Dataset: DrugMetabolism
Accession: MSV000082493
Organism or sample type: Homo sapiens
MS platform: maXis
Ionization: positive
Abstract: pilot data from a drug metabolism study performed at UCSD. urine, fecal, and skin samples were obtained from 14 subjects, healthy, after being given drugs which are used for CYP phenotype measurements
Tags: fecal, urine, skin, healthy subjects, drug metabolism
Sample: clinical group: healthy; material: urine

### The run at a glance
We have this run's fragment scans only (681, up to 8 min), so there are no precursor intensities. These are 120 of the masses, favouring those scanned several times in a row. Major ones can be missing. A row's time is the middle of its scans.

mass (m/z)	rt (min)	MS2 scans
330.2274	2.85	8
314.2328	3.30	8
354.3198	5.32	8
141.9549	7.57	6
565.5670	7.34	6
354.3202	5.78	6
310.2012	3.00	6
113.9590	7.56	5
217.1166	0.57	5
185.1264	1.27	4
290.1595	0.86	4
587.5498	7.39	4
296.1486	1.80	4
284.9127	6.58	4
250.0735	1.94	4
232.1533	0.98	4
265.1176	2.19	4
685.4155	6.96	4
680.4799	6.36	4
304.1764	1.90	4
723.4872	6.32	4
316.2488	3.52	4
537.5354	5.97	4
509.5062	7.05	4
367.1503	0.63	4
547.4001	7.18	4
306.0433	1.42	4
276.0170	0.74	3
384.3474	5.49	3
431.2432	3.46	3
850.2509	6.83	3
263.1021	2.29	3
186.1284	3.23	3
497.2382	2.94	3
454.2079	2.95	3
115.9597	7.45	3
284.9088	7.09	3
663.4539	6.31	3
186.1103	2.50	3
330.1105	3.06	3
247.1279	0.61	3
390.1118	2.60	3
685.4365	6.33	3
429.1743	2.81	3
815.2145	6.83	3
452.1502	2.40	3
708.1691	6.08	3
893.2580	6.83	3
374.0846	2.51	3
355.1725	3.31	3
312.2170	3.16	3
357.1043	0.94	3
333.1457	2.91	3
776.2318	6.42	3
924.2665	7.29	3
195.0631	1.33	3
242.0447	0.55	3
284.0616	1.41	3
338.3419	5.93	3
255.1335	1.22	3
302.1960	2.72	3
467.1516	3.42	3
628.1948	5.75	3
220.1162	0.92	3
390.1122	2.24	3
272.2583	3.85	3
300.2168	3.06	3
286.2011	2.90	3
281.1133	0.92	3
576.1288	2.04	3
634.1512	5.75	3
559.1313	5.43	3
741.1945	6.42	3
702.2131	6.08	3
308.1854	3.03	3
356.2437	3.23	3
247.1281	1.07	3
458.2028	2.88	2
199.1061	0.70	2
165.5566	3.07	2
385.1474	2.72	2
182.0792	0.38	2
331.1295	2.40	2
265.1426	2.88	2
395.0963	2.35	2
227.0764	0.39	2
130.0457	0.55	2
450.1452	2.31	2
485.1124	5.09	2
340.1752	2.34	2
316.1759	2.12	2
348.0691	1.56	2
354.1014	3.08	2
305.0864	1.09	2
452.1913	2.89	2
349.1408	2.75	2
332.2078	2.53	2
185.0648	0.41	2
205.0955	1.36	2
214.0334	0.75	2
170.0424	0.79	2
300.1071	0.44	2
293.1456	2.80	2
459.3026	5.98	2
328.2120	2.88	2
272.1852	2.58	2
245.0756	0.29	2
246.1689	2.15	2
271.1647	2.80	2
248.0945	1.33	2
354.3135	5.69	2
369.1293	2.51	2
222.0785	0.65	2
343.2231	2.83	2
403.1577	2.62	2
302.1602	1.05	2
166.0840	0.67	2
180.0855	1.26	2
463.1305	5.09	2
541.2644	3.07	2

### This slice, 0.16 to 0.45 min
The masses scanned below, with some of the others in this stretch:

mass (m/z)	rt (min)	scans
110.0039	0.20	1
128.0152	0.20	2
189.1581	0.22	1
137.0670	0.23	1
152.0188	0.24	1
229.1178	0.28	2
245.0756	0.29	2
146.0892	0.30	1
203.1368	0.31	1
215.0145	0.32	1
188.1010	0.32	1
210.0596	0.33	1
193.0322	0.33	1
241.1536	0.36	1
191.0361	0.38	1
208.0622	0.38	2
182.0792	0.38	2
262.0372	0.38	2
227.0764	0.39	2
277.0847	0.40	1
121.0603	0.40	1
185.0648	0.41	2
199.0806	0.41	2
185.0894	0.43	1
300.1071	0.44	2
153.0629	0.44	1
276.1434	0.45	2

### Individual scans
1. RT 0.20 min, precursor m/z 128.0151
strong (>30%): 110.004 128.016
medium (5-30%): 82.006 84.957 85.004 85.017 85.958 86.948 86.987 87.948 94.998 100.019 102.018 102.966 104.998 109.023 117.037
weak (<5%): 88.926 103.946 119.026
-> Tentatively Pyrithione, On1ccccc1=S (C5H5NOS, [M+H]+).

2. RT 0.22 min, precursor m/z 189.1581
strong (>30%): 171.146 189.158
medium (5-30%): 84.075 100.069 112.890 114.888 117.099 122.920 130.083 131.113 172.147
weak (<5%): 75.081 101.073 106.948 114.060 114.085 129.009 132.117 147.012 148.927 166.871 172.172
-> Ion formula probably C9H21N2O2+.

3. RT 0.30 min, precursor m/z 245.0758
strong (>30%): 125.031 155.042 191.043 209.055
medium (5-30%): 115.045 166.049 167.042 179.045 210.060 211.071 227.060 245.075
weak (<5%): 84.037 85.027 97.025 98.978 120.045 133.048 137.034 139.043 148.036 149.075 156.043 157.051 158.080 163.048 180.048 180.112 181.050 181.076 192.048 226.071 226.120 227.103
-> Tentative: Pseudouridine (C9H12N2O6, [M+H]+), c1nc(O)nc(O)c1C1OC(CO)C(O)C1O, or a close isomer. (Nucleosides, nucleotides, and analogues / Nucleoside and nucleotide analogues).
Peak assignments:
  m/z 166.049 C8H8NO3+ (loss of CH5NO3)
  m/z 179.045 C8H7N2O3+
  m/z 191.043 C9H7N2O3+ (loss of 3 H2O)
  m/z 209.055 C9H9N2O4+ (loss of 2 H2O)
  m/z 245.075 C9H13N2O6+ precursor

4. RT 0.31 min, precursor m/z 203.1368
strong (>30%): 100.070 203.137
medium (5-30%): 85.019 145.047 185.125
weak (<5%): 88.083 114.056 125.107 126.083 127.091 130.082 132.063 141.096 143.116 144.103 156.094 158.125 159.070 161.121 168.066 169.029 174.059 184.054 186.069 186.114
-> Likely formula C9H18N2O3 ([M+H]+, ion C9H19N2O3+).

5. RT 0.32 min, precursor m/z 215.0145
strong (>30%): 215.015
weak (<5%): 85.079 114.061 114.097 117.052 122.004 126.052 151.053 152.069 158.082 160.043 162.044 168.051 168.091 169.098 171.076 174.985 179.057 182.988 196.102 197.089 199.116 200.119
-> Ion formula probably C6H8NaO7+. Another ion of the same compound would help confirm this.

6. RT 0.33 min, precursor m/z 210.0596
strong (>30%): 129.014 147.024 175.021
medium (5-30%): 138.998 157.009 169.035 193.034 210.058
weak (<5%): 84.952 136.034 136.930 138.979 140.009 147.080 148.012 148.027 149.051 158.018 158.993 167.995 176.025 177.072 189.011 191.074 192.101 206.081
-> Ion formula probably C6H12NO7+. Another ion of the same compound would help confirm this.

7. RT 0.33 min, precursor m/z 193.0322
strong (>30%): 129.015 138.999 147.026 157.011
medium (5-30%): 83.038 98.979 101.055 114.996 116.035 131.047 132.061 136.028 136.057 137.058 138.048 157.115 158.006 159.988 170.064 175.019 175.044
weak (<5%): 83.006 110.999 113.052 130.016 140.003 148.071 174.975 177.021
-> Ion formula C6H9O7+; adduct and structure open. A better scan would help confirm this.

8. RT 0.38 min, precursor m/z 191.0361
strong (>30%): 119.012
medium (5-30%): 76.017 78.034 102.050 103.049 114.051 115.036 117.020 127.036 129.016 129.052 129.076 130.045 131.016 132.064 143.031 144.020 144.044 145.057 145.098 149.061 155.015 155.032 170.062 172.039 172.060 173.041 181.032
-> Ion formula probably C7H11O4S+. Another ion of the same compound would help confirm this. Estimated probability 0.87.
Peak assignments:
  m/z 129.016 C5H5O4+ (loss of C2H6S)
  m/z 129.052 C6H9O3+ (loss of CH2OS)
  m/z 131.016 C5H7O2S+ (loss of C2H4O2)
  m/z 155.015 C7H7O2S+ (loss of 2 H2O)
  m/z 155.032 C7H7O4+

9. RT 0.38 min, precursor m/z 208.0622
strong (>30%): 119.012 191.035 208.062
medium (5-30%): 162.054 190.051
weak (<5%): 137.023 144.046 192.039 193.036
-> Ion formula C7H14NO4S+; adduct and structure open. Estimated probability 0.92. Likely class: Carboxylic acids and derivatives.
Peak assignments:
  m/z 190.051 C7H12NO3S+ (loss of H2O)
  m/z 191.035 C7H11O4S+ (loss of NH3)
  m/z 208.062 C7H14NO4S+ precursor

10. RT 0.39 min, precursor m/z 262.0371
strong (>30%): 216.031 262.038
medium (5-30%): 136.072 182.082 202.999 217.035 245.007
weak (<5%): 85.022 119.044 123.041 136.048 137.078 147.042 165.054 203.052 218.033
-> [M+H]+ of C9H11NO6S, probably tyrosine O-sulfate, NC(Cc1ccc(OS(=O)(=O)O)cc1)C(=O)O. Estimated probability 0.72. Likely class: Carboxylic acids and derivatives.
Peak assignments:
  m/z 165.054 C9H9O3+ (loss of H3NO3S)
  m/z 182.082 C9H12NO3+ (loss of SO3)
  m/z 202.999 C7H7O5S+ (loss of C2H5NO)
  m/z 216.031 C8H10NO4S+ (loss of CH2O2)
  m/z 262.038 C9H12NO6S+ precursor
Structure candidates for C9H11NO6S [M+H]+, most likely first:
  tyrosine O-sulfate, NC(Cc1ccc(OS(=O)(=O)O)cc1)C(=O)O 72%
  something else 28%

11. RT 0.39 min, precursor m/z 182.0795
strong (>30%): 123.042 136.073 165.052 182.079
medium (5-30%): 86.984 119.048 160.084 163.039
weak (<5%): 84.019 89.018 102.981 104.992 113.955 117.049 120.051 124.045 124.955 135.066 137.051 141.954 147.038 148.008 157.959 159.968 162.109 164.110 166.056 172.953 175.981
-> Ion formula C9H12NO3+; adduct and structure open. Estimated probability 0.98. Likely class: Carboxylic acids and derivatives. A better scan would help confirm this.
Peak assignments:
  m/z 119.048 C8H7O+ (loss of CH5NO2)
  m/z 123.042 C7H7O2+ (loss of C2H5NO)
  m/z 165.052 C9H9O3+ (loss of NH3)
  m/z 182.079 C9H12NO3+ precursor

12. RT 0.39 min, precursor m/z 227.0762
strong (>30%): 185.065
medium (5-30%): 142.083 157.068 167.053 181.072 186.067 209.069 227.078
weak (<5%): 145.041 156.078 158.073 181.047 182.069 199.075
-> Tentatively 5-Acetylamino-6-formylamino-3-methyluracil, CC(=O)Nc1c(NC=O)[nH]c(=O)n(C)c1=O (C8H10N4O4, [M+H]+). A better scan would help confirm this. Estimated probability 0.54.
Peak assignments:
  m/z 181.072 C7H9N4O2+ (loss of CH2O2)
  m/z 185.065 C6H9N4O3+ (loss of C2H2O)
  m/z 227.078 C8H11N4O4+ precursor
Structure candidates for C8H10N4O4 [M+H]+, most likely first:
  5-Acetylamino-6-formylamino-3-methyluracil, CC(=O)Nc1c(NC=O)[nH]c(=O)n(C)c1=O 54%
  CC(=O)Nc1[nH]c(=O)n(C)c(=O)c1NC=O 5%
  something else 41%

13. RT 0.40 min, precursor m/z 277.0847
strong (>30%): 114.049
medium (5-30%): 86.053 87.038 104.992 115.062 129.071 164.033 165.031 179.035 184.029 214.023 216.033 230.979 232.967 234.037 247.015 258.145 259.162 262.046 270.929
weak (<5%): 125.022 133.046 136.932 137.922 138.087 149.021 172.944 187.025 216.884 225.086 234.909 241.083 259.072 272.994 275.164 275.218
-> Likely formula C10H16N2O5S ([M+H]+, ion C10H17N2O5S+). Estimated probability 0.77. Likely class: Carboxylic acids and derivatives. A better scan would help confirm this.
Peak assignments:
  m/z 129.071 C10H9+
  m/z 149.021 C8H5O3+
  m/z 164.033 C8H6NO3+
  m/z 165.031 C4H9N2O3S+ (loss of C6H8O2)
  m/z 216.033 C8H10NO4S+ (loss of C2H7NO)
  m/z 225.086 C10H13N2O4+
  m/z 259.072 C10H15N2O4S+ (loss of H2O)

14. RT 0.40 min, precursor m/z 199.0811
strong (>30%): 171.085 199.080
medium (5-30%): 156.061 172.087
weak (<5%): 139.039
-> Ion formula C7H11N4O3+; adduct and structure open. A better scan would help confirm this.

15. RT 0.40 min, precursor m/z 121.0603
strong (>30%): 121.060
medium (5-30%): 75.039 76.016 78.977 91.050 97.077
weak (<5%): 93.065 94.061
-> Ion formula probably C3H9N2O3+. A better scan would help confirm this.

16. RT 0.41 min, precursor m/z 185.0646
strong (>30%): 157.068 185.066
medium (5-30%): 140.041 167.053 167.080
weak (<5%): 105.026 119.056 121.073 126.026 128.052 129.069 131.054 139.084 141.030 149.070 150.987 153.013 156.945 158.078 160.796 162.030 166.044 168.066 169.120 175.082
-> Ion formula C6H9N4O3+; adduct and structure open. May be an in-source fragment.

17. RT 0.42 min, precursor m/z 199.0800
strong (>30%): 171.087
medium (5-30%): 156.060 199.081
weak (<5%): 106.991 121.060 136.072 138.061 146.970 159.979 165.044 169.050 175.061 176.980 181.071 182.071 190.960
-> Likely formula C7H10N4O3 ([M+H]+, ion C7H11N4O3+). Estimated probability 0.95.
Peak assignments:
  m/z 171.087 C6H11N4O2+ (loss of CO)
  m/z 199.081 C7H11N4O3+ precursor

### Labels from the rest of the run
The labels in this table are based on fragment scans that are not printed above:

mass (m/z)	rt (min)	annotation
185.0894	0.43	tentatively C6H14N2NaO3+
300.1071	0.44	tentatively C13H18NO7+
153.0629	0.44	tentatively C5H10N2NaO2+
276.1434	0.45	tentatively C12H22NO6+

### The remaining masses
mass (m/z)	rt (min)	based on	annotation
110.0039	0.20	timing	probably [M+H-H2O]+ of the molecule that gives 128.0152 (tentatively Pyrithione)
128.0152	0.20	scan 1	tentatively Pyrithione, C5H5NOS [M+H]+
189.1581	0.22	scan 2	tentatively C9H21N2O2+
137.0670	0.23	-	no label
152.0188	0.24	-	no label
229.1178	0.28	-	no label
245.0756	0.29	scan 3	tentatively Pseudouridine or an isomer, C9H12N2O6 [M+H]+
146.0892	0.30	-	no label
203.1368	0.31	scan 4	probably C9H18N2O3 [M+H]+
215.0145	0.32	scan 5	tentatively C6H8NaO7+
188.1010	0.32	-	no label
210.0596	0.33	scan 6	tentatively C6H12NO7+
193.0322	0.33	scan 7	probably C6H9O7+
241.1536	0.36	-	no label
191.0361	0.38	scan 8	tentatively C7H11O4S+
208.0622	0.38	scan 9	C7H14NO4S+
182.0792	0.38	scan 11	probably C9H12NO3+
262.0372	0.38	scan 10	likely tyrosine O-sulfate, C9H11NO6S [M+H]+
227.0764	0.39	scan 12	tentatively 5-Acetylamino-6-formylamino-3-methyluracil, C8H10N4O4 [M+H]+
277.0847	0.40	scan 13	probably C10H16N2O5S [M+H]+
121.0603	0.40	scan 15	tentatively C3H9N2O3+
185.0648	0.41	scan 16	probably C6H9N4O3+
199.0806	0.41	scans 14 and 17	probably C7H10N4O3 [M+H]+

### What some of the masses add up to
- At 0.20 min, 2 masses probably come from one molecule, tentatively Pyrithione (C5H5NOS): 128.0152 [M+H]+ and 110.0039 [M+H-H2O]+.